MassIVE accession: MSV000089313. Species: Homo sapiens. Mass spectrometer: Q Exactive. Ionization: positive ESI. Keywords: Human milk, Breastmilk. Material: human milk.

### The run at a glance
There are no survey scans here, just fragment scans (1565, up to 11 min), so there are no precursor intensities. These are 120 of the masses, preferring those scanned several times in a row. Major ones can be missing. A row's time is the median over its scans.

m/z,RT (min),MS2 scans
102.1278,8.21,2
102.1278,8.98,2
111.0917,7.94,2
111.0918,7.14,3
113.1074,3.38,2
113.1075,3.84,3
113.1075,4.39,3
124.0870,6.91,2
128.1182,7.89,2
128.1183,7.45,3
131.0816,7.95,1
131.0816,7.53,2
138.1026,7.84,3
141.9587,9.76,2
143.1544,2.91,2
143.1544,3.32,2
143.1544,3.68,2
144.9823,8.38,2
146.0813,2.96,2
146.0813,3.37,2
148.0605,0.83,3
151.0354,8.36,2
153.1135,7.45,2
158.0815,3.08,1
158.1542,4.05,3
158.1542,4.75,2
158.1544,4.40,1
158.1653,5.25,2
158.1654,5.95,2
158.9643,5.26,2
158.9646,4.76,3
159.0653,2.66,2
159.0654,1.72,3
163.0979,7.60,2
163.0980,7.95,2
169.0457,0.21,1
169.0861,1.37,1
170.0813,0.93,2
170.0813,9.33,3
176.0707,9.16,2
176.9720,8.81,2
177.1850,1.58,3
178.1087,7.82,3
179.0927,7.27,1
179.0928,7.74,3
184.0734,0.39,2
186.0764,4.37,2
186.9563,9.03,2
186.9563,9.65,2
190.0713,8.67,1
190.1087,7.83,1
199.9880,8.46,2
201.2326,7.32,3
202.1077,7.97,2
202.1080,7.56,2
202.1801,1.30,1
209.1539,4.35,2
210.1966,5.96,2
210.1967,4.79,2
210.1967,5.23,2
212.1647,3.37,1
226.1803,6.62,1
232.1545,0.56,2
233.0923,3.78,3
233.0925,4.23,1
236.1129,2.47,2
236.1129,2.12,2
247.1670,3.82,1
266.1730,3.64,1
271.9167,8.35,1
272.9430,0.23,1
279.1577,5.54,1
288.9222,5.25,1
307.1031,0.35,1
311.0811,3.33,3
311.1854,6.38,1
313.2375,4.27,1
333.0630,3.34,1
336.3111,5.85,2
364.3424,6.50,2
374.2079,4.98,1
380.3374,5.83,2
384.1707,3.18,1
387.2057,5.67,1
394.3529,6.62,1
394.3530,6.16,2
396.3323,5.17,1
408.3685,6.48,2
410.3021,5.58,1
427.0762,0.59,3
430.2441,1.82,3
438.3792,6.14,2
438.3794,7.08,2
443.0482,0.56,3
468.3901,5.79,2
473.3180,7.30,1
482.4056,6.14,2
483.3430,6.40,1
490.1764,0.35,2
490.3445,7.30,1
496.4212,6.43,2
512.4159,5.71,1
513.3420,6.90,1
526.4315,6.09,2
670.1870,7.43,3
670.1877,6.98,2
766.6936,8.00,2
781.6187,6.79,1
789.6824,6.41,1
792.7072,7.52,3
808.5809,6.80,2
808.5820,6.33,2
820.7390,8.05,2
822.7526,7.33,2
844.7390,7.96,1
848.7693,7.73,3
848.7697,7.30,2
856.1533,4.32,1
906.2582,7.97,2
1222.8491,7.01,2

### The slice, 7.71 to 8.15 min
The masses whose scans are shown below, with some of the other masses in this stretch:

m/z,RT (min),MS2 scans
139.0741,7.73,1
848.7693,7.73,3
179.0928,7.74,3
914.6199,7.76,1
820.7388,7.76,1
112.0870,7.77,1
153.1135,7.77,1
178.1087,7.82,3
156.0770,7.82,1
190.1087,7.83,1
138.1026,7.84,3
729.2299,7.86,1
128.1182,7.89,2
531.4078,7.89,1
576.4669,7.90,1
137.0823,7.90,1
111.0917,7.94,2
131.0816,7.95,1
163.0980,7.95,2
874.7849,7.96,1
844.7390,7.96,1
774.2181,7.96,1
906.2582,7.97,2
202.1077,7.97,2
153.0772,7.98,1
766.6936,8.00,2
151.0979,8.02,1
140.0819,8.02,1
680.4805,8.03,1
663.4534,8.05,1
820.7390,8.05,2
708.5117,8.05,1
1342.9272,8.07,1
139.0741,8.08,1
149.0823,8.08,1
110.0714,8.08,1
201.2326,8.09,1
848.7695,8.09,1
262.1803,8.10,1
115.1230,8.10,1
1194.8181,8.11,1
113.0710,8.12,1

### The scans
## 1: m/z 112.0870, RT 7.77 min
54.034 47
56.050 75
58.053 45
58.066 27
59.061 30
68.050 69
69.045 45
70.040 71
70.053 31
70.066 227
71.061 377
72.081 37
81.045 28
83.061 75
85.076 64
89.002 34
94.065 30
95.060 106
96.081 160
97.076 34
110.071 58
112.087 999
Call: The ion is C5H10N3+.
Peaks:
- m/z 54.034 C3H4N+ loss of C2H6N2
- m/z 56.050 C3H6N+ loss of C2H4N2
- m/z 58.066 C3H8N+ loss of C2H2N2
- m/z 59.061 C2H7N2+ loss of C3H3N
- m/z 68.050 C4H6N+ loss of CH4N2
- m/z 69.045 C3H5N2+ loss of C2H5N
- m/z 70.066 C4H8N+ loss of CH2N2
- m/z 71.061 C3H7N2+ loss of C2H3N
- m/z 72.081 C4H10N+ loss of CN2
- m/z 81.045 C4H5N2+ loss of CH5N
- m/z 83.061 C4H7N2+ loss of CH3N
- m/z 85.076 C4H9N2+ loss of HCN
- m/z 95.060 C5H7N2+ loss of NH3
- m/z 112.087 C5H10N3+ precursor

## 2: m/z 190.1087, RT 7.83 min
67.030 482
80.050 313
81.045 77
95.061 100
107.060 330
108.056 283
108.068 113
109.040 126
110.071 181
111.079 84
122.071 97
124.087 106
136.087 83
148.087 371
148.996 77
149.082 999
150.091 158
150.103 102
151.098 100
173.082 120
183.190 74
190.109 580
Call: The ion is C9H12N5+.
Peaks:
- m/z 67.030 C3H3N2+ loss of C6H9N3
- m/z 80.050 C5H6N+ loss of C4H6N4
- m/z 81.045 C4H5N2+ loss of C5H7N3
- m/z 95.061 C5H7N2+ loss of C4H5N3
- m/z 107.060 C6H7N2+ loss of C3H5N3
- m/z 108.056 C5H6N3+ loss of C4H6N2
- m/z 108.068 C6H8N2+•
- m/z 110.071 C5H8N3+ loss of C4H4N2
- m/z 122.071 C6H8N3+ loss of C3H4N2
- m/z 124.087 C6H10N3+ loss of C3H2N2
- m/z 136.087 C7H10N3+ loss of C2H2N2
- m/z 148.087 C8H10N3+ loss of CH2N2
- m/z 149.082 C7H9N4+ loss of C2H3N
- m/z 150.091 C7H10N4+•
- m/z 150.103 C8H12N3+ loss of CN2
- m/z 151.098 C7H11N4+ loss of C2HN
- m/z 173.082 C9H9N4+ loss of NH3
- m/z 190.109 C9H12N5+ precursor

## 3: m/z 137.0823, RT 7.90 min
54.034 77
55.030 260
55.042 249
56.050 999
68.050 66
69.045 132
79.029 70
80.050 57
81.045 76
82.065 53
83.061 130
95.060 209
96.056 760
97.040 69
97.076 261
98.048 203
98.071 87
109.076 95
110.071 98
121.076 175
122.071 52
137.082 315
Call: The ion is C6H9N4+.
Peaks:
- m/z 54.034 C3H4N+ loss of C3H5N3
- m/z 55.030 C2H3N2+ loss of C4H6N2
- m/z 56.050 C3H6N+ loss of C3H3N3
- m/z 68.050 C4H6N+ loss of C2H3N3
- m/z 69.045 C3H5N2+ loss of C3H4N2
- m/z 79.029 C4H3N2+ loss of C2H6N2
- m/z 80.050 C5H6N+ loss of CH3N3
- m/z 81.045 C4H5N2+ loss of C2H4N2
- m/z 82.065 C5H8N+ loss of CHN3
- m/z 83.061 C4H7N2+ loss of C2H2N2
- m/z 95.060 C5H7N2+ loss of CH2N2
- m/z 96.056 C4H6N3+ loss of C2H3N
- m/z 97.076 C5H9N2+ loss of CN2
- m/z 98.071 C4H8N3+ loss of C2HN
- m/z 110.071 C5H8N3+ loss of HCN
- m/z 137.082 C6H9N4+ precursor

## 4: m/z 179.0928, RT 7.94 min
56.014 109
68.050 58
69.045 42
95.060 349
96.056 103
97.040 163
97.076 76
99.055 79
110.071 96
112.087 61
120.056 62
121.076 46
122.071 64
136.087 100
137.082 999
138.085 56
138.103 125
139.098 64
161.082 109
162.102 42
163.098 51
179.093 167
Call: The ion is C8H11N4O+.
Peaks:
- m/z 56.014 C2H2NO+ loss of C6H9N3
- m/z 68.050 C4H6N+ loss of C4H5N3O
- m/z 69.045 C3H5N2+ loss of C5H6N2O
- m/z 95.060 C5H7N2+ loss of C3H4N2O
- m/z 96.056 C4H6N3+ loss of C4H5NO
- m/z 97.040 C4H5N2O+ loss of C4H6N2
- m/z 97.076 C5H9N2+ loss of C3H2N2O
- m/z 99.055 C4H7N2O+ loss of C4H4N2
- m/z 110.071 C5H8N3+ loss of C3H3NO
- m/z 112.087 C5H10N3+ loss of C3HNO
- m/z 120.056 C6H6N3+ loss of C2H5NO
- m/z 121.076 C7H9N2+ loss of CH2N2O
- m/z 122.071 C6H8N3+ loss of C2H3NO
- m/z 136.087 C7H10N3+ loss of HNCO
- m/z 137.082 C6H9N4+ loss of C2H2O
- m/z 161.082 C8H9N4+ loss of H2O
- m/z 179.093 C8H11N4O+ precursor

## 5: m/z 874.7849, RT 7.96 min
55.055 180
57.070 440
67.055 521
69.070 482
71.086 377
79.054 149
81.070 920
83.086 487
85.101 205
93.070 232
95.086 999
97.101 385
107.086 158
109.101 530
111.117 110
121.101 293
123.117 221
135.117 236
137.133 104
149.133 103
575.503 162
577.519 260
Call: triacylglycerol; TG 52:3; C55H100O6; [M+NH4]+. Only the total of carbons and double bonds is known.
Peaks:
- m/z 55.055 C4H7+
- m/z 57.070 C4H9+
- m/z 67.055 C5H7+
- m/z 69.070 C5H9+
- m/z 71.086 C5H11+
- m/z 79.054 C6H7+
- m/z 81.070 C6H9+
- m/z 83.086 C6H11+
- m/z 85.101 C6H13+
- m/z 93.070 C7H9+
- m/z 95.086 C7H11+
- m/z 97.101 C7H13+
- m/z 107.086 C8H11+
- m/z 109.101 C8H13+
- m/z 111.117 C8H15+
- m/z 121.101 C9H13+
- m/z 123.117 C9H15+
- m/z 135.117 C10H15+
- m/z 137.133 C10H17+
- m/z 149.133 C11H17+
- m/z 575.503 C37H67O4+
- m/z 577.519 C37H69O4+

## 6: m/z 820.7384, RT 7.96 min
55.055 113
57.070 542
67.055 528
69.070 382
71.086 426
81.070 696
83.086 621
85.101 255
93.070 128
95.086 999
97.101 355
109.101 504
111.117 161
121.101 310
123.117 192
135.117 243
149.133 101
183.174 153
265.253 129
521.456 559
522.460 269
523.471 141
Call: triacylglycerol; TG 48:2; C51H94O6; [M+NH4]+. Sum composition; the individual chains are not resolved.
Peaks:
- m/z 55.055 C4H7+
- m/z 57.070 C4H9+
- m/z 67.055 C5H7+
- m/z 69.070 C5H9+
- m/z 71.086 C5H11+
- m/z 81.070 C6H9+
- m/z 83.086 C6H11+
- m/z 85.101 C6H13+
- m/z 93.070 C7H9+
- m/z 95.086 C7H11+
- m/z 97.101 C7H13+
- m/z 109.101 C8H13+
- m/z 111.117 C8H15+
- m/z 121.101 C9H13+
- m/z 123.117 C9H15+
- m/z 135.117 C10H15+
- m/z 149.133 C11H17+
- m/z 183.174 C12H23O+
- m/z 265.253 C18H33O+
- m/z 521.456 C33H61O4+

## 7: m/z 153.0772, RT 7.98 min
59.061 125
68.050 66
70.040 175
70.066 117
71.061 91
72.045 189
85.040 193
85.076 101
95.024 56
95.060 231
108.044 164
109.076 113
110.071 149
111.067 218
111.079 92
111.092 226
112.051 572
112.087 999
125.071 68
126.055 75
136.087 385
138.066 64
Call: Best ion formula, uncertain: C6H9N4O+.
Peaks:
- m/z 59.061 C2H7N2+ loss of C4H2N2O
- m/z 68.050 C4H6N+ loss of C2H3N3O
- m/z 70.066 C4H8N+ loss of C2HN3O
- m/z 71.061 C3H7N2+ loss of C3H2N2O
- m/z 72.045 C3H6NO+ loss of C3H3N3
- m/z 85.040 C3H5N2O+ loss of C3H4N2
- m/z 85.076 C4H9N2+ loss of C2N2O
- m/z 95.024 C4H3N2O+ loss of C2H6N2
- m/z 95.060 C5H7N2+ loss of CH2N2O
- m/z 110.071 C5H8N3+ loss of HNCO
- m/z 111.067 C4H7N4+ loss of C2H2O
- m/z 112.051 C4H6N3O+ loss of C2H3N

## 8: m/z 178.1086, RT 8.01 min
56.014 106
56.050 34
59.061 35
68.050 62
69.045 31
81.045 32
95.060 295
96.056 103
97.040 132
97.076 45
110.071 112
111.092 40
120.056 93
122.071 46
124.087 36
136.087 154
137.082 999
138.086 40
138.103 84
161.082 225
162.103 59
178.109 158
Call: The ion is C8H12N5+.
Peaks:
- m/z 68.050 C4H6N+ loss of C4H6N4
- m/z 95.060 C5H7N2+ loss of C3H5N3
- m/z 96.056 C4H6N3+ loss of C4H6N2
- m/z 97.076 C5H9N2+ loss of C3H3N3
- m/z 110.071 C5H8N3+ loss of C3H4N2
- m/z 111.092 C6H11N2+ loss of C2HN3
- m/z 120.056 C6H6N3+ loss of C2H6N2
- m/z 122.071 C6H8N3+ loss of C2H4N2
- m/z 136.087 C7H10N3+ loss of CH2N2
- m/z 137.082 C6H9N4+ loss of C2H3N
- m/z 138.103 C7H12N3+ loss of CN2
- m/z 161.082 C8H9N4+ loss of NH3
- m/z 178.109 C8H12N5+ precursor

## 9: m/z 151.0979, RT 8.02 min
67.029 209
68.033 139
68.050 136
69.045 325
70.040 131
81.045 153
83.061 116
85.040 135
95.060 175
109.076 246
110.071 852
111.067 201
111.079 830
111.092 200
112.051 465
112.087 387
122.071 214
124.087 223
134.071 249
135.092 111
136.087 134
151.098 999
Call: The ion is C7H11N4+.
Peaks:
- m/z 67.029 C3H3N2+ loss of C4H8N2
- m/z 68.050 C4H6N+ loss of C3H5N3
- m/z 69.045 C3H5N2+ loss of C4H6N2
- m/z 81.045 C4H5N2+ loss of C3H6N2
- m/z 83.061 C4H7N2+ loss of C3H4N2
- m/z 95.060 C5H7N2+ loss of C2H4N2
- m/z 109.076 C6H9N2+ loss of CH2N2
- m/z 110.071 C5H8N3+ loss of C2H3N
- m/z 111.067 C4H7N4+ loss of C3H4
- m/z 111.092 C6H11N2+ loss of CN2
- m/z 112.087 C5H10N3+ loss of C2HN
- m/z 122.071 C6H8N3+ loss of CH3N
- m/z 124.087 C6H10N3+ loss of HCN
- m/z 134.071 C7H8N3+ loss of NH3
- m/z 151.098 C7H11N4+ precursor

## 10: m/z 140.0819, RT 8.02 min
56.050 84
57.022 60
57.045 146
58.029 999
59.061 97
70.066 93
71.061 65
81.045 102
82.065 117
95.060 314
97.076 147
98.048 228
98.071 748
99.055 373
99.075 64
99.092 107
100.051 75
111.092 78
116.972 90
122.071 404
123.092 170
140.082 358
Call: The ion is C6H10N3O+.
Peaks:
- m/z 56.050 C3H6N+ loss of C3H4N2O
- m/z 57.045 C2H5N2+ loss of C4H5NO
- m/z 58.029 C2H4NO+ loss of C4H6N2
- m/z 59.061 C2H7N2+ loss of C4H3NO
- m/z 70.066 C4H8N+ loss of C2H2N2O
- m/z 71.061 C3H7N2+ loss of C3H3NO
- m/z 81.045 C4H5N2+ loss of C2H5NO
- m/z 82.065 C5H8N+ loss of CH2N2O
- m/z 95.060 C5H7N2+ loss of CH3NO
- m/z 97.076 C5H9N2+ loss of HNCO
- m/z 98.071 C4H8N3+ loss of C2H2O
- m/z 99.055 C4H7N2O+ loss of C2H3N
- m/z 100.051 C3H6N3O+ loss of C3H4
- m/z 122.071 C6H8N3+ loss of H2O
- m/z 140.082 C6H10N3O+ precursor

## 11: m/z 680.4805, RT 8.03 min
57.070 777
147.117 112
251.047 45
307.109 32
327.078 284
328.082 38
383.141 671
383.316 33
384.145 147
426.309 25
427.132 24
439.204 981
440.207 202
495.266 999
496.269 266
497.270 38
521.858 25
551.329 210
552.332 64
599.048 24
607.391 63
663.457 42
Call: [M+NH4]+ of C42H63O4P; best candidate, uncertain: Tris(2,4-di-tert-butylphenyl)phosphate, CC(C)(C)c1ccc(OP(=O)(Oc2ccc(C(C)(C)C)cc2C(C)(C)C)Oc2ccc(C(C)(C)C)cc2C(C)(C)C)c(C(C)(C)C)c1.
Peaks:
- m/z 57.070 C4H9+
- m/z 147.117 C11H15+
- m/z 251.047 C12H12O4P+
- m/z 327.078 C18H16O4P+
- m/z 383.141 C22H24O4P+
- m/z 439.204 C26H32O4P+
- m/z 495.266 C30H40O4P+ loss of C12H27N
- m/z 551.329 C34H48O4P+ loss of C8H19N
- m/z 607.391 C38H56O4P+ loss of C4H11N
Candidates for C42H63O4P [M+NH4]+, with the chance of each:
- Tris(2,4-di-tert-butylphenyl)phosphate, CC(C)(C)c1ccc(OP(=O)(Oc2ccc(C(C)(C)C)cc2C(C)(C)C)Oc2ccc(C(C)(C)C)cc2C(C)(C)C)c(C(C)(C)C)c1 (54%)
- something else (46%)

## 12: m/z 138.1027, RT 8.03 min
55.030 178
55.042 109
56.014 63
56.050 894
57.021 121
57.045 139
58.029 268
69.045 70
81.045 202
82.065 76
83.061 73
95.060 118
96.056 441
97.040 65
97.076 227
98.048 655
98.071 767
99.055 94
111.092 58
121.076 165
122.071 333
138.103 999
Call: Ion C7H12N3+, likely [M+H]+ of C7H11N3; structure open.
Peaks:
- m/z 55.030 C2H3N2+ loss of C5H9N
- m/z 56.050 C3H6N+ loss of C4H6N2
- m/z 57.045 C2H5N2+ loss of C5H7N
- m/z 69.045 C3H5N2+ loss of C4H7N
- m/z 81.045 C4H5N2+ loss of C3H7N
- m/z 82.065 C5H8N+ loss of C2H4N2
- m/z 83.061 C4H7N2+ loss of C3H5N
- m/z 95.060 C5H7N2+ loss of C2H5N
- m/z 96.056 C4H6N3+ loss of C3H6
- m/z 97.076 C5H9N2+ loss of C2H3N
- m/z 98.071 C4H8N3+ loss of C3H4
- m/z 111.092 C6H11N2+ loss of HCN
- m/z 121.076 C7H9N2+ loss of NH3
- m/z 122.071 C6H8N3+ loss of CH4
- m/z 138.103 C7H12N3+ precursor

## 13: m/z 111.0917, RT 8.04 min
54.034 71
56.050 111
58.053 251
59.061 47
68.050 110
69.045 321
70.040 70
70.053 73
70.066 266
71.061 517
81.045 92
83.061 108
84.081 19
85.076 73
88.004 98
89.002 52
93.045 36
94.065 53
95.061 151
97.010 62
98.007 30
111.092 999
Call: The ion is C6H11N2+.
Peaks:
- m/z 54.034 C3H4N+ loss of C3H7N
- m/z 56.050 C3H6N+ loss of C3H5N
- m/z 59.061 C2H7N2+ loss of C4H4
- m/z 68.050 C4H6N+ loss of C2H5N
- m/z 69.045 C3H5N2+ loss of C3H6
- m/z 70.066 C4H8N+ loss of C2H3N
- m/z 71.061 C3H7N2+ loss of C3H4
- m/z 81.045 C4H5N2+ loss of C2H6
- m/z 83.061 C4H7N2+ loss of C2H4
- m/z 85.076 C4H9N2+ loss of C2H2
- m/z 94.065 C6H8N+ loss of NH3
- m/z 95.061 C5H7N2+ loss of CH4
- m/z 111.092 C6H11N2+ precursor

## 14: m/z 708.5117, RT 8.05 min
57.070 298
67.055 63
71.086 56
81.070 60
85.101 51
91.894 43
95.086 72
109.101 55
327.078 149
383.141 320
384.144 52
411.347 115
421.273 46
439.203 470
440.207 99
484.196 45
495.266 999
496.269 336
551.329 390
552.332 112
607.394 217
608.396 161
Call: Small ions: 109.101 C8H13+, 95.086 C7H11+, 85.101 C6H13+, 81.070 C6H9+, 71.086 C5H11+, 67.055 C5H7+. Formula: undetermined. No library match.

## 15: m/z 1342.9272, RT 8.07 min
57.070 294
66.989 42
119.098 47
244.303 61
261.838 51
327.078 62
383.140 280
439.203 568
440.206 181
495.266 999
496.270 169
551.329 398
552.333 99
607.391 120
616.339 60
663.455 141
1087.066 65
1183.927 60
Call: Appears at about the same time as scan 11, and together they fit one molecule, C42H63O4P, as [M+NH4]+ there and [2M+NH4]+ here. [2M+NH4]+ of C42H63O4P, probably Tris(2,4-di-tert-butylphenyl)phosphate, CC(C)(C)c1ccc(OP(=O)(Oc2ccc(C(C)(C)C)cc2C(C)(C)C)Oc2ccc(C(C)(C)C)cc2C(C)(C)C)c(C(C)(C)C)c1. Another ion of the same compound would help confirm this.
Peaks:
- m/z 57.070 C4H9+
- m/z 327.078 C18H16O4P+
- m/z 383.140 C22H24O4P+
- m/z 439.203 C26H32O4P+
- m/z 495.266 C30H40O4P+

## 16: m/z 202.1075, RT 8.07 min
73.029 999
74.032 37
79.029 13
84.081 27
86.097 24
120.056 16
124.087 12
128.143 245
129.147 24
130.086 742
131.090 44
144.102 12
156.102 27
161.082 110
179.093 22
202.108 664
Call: The ion is C9H16NO4+.
Peaks:
- m/z 73.029 C3H5O2+ loss of C6H11NO2
- m/z 130.086 C6H12NO2+ loss of C3H4O2
- m/z 202.108 C9H16NO4+ precursor

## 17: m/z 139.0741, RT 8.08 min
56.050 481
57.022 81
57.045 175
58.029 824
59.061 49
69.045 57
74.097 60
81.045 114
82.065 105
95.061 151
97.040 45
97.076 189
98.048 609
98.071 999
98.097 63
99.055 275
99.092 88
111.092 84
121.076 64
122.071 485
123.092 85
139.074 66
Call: Small ions: 122.071 C6H8N3+, 99.055 C4H7N2O+, 98.071 C4H8N3+, 97.076 C5H9N2+, 95.061 C5H7N2+, 82.065 C5H8N+, 81.045 C4H5N2+, 74.097 C4H12N+, 69.045 C3H5N2+. Formula: undetermined. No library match.

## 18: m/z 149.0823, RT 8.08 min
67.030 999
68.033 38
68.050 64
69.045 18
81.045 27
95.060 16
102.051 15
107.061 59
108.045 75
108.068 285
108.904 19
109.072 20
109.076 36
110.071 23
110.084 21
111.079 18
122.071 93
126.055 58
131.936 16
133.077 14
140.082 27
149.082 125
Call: The ion is C7H9N4+.
Peaks:
- m/z 67.030 C3H3N2+ loss of C4H6N2
- m/z 68.050 C4H6N+ loss of C3H3N3
- m/z 107.061 C6H7N2+ loss of CH2N2
- m/z 108.068 C6H8N2+•
- m/z 122.071 C6H8N3+ loss of HCN
- m/z 149.082 C7H9N4+ precursor

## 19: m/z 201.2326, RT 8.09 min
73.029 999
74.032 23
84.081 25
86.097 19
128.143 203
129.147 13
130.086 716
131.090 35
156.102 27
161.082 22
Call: The ion is C12H29N2+. A better scan would help confirm this. Much of the strong signal is not assigned to this ion.

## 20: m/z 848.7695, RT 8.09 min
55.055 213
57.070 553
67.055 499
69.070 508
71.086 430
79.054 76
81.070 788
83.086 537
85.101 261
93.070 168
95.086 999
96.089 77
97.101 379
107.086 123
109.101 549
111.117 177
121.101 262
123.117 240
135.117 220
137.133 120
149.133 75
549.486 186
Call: Best ion formula, uncertain: C53H102NO6+.
Peaks:
- m/z 55.055 C4H7+
- m/z 57.070 C4H9+
- m/z 67.055 C5H7+
- m/z 69.070 C5H9+
- m/z 71.086 C5H11+
- m/z 79.054 C6H7+
- m/z 81.070 C6H9+
- m/z 83.086 C6H11+
- m/z 85.101 C6H13+
- m/z 93.070 C7H9+
- m/z 95.086 C7H11+
- m/z 97.101 C7H13+
- m/z 107.086 C8H11+
- m/z 109.101 C8H13+
- m/z 111.117 C8H15+
- m/z 121.101 C9H13+
- m/z 123.117 C9H15+
- m/z 135.117 C10H15+
- m/z 137.133 C10H17+
- m/z 149.133 C11H17+

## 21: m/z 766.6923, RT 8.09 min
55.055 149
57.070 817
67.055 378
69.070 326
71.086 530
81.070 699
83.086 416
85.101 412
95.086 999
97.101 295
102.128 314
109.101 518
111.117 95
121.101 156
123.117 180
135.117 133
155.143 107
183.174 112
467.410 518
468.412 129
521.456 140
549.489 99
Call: The ion is C47H92NO6+.
Peaks:
- m/z 55.055 C4H7+
- m/z 57.070 C4H9+
- m/z 67.055 C5H7+
- m/z 69.070 C5H9+
- m/z 71.086 C5H11+
- m/z 81.070 C6H9+
- m/z 83.086 C6H11+
- m/z 85.101 C6H13+
- m/z 95.086 C7H11+
- m/z 97.101 C7H13+
- m/z 109.101 C8H13+
- m/z 111.117 C8H15+
- m/z 121.101 C9H13+
- m/z 123.117 C9H15+
- m/z 135.117 C10H15+
- m/z 155.143 C10H19O+
- m/z 183.174 C12H23O+
- m/z 467.410 C29H55O4+
- m/z 521.456 C33H61O4+
- m/z 549.489 C35H65O4+

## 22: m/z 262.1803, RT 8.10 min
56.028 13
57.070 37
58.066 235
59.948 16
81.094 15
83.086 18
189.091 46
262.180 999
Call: The ion is C16H24NO2+.
Peaks:
- m/z 57.070 C4H9+
- m/z 58.066 C3H8N+
- m/z 83.086 C6H11+ loss of C10H13NO2
- m/z 189.091 C12H13O2+ loss of C4H11N
- m/z 262.180 C16H24NO2+ precursor

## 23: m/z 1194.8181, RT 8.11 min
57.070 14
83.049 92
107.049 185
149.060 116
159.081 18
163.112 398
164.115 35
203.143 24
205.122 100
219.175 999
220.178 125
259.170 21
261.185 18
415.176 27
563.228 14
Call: Tentatively Antioxidant 1010, CC(C)(C)c1cc(CCC(=O)OCC(COC(=O)CCc2cc(C(C)(C)C)c(O)c(C(C)(C)C)c2)(COC(=O)CCc2cc(C(C)(C)C)c(O)c(C(C)(C)C)c2)COC(=O)CCc2cc(C(C)(C)C)c(O)c(C(C)(C)C)c2)cc(C(C)(C)C)c1O or a related isomer (C73H108O12, [M+NH4]+).
Peaks:
- m/z 83.049 C5H7O+
- m/z 107.049 C7H7O+
- m/z 149.060 C9H9O2+
- m/z 163.112 C11H15O+
- m/z 205.122 C13H17O2+
- m/z 219.175 C15H23O+
Candidates for C73H108O12 [M+NH4]+, with the chance of each:
- Antioxidant 1010, CC(C)(C)c1cc(CCC(=O)OCC(COC(=O)CCc2cc(C(C)(C)C)c(O)c(C(C)(C)C)c2)(COC(=O)CCc2cc(C(C)(C)C)c(O)c(C(C)(C)C)c2)COC(=O)CCc2cc(C(C)(C)C)c(O)c(C(C)(C)C)c2)cc(C(C)(C)C)c1O (46%)
- something else (54%)

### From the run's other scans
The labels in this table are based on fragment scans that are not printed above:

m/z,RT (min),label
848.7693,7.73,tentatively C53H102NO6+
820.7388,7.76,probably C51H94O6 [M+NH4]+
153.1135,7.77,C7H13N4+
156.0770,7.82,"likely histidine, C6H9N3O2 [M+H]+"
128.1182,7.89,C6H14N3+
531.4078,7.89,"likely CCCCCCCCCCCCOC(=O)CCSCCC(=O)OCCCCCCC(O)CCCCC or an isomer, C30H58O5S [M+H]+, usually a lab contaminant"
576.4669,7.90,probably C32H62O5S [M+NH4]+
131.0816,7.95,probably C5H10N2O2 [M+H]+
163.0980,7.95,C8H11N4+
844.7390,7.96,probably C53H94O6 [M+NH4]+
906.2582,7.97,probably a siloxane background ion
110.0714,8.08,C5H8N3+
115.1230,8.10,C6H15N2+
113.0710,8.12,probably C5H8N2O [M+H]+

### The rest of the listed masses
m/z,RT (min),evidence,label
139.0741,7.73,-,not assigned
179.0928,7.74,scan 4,C8H11N4O+
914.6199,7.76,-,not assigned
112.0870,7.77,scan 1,C5H10N3+
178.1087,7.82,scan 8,C8H12N5+
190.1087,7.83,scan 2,C9H12N5+
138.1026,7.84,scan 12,probably C7H11N3 [M+H]+
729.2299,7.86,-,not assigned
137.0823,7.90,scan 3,C6H9N4+
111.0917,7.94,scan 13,C6H11N2+
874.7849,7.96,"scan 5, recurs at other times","TG 52:3, C55H100O6 [M+NH4]+ (perhaps background, or a peak's tail)"
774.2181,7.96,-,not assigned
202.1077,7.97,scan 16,C9H16NO4+
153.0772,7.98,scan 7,tentatively C6H9N4O+
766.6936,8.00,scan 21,C47H92NO6+
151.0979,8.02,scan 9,C7H11N4+
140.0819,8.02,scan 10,C6H10N3O+
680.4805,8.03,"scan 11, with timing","probably [M+NH4]+ of the molecule that gives 1342.9272 (likely Tris(2,4-di-tert-butylphenyl)phosphate), usually a lab contaminant"
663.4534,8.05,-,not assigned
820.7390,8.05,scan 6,"TG 48:2, C51H94O6 [M+NH4]+"
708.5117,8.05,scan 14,not assigned
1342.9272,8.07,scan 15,"likely Tris(2,4-di-tert-butylphenyl)phosphate, C42H63O4P [2M+NH4]+, usually a lab contaminant"
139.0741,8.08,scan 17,not assigned
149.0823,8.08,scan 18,C7H9N4+
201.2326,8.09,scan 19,probably C12H29N2+ (the spectrum may be mixed)
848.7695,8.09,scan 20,tentatively C53H102NO6+
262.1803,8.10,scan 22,C16H24NO2+
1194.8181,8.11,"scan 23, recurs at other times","tentatively Antioxidant 1010 or an isomer, C73H108O12 [M+NH4]+, usually a lab contaminant (perhaps background, or a peak's tail)"

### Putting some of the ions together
- At 8.07 min, 2 masses probably come from one molecule, likely Tris(2,4-di-tert-butylphenyl)phosphate (C42H63O4P), usually a lab contaminant: 1342.9272 [2M+NH4]+ and 680.4805 [M+NH4]+.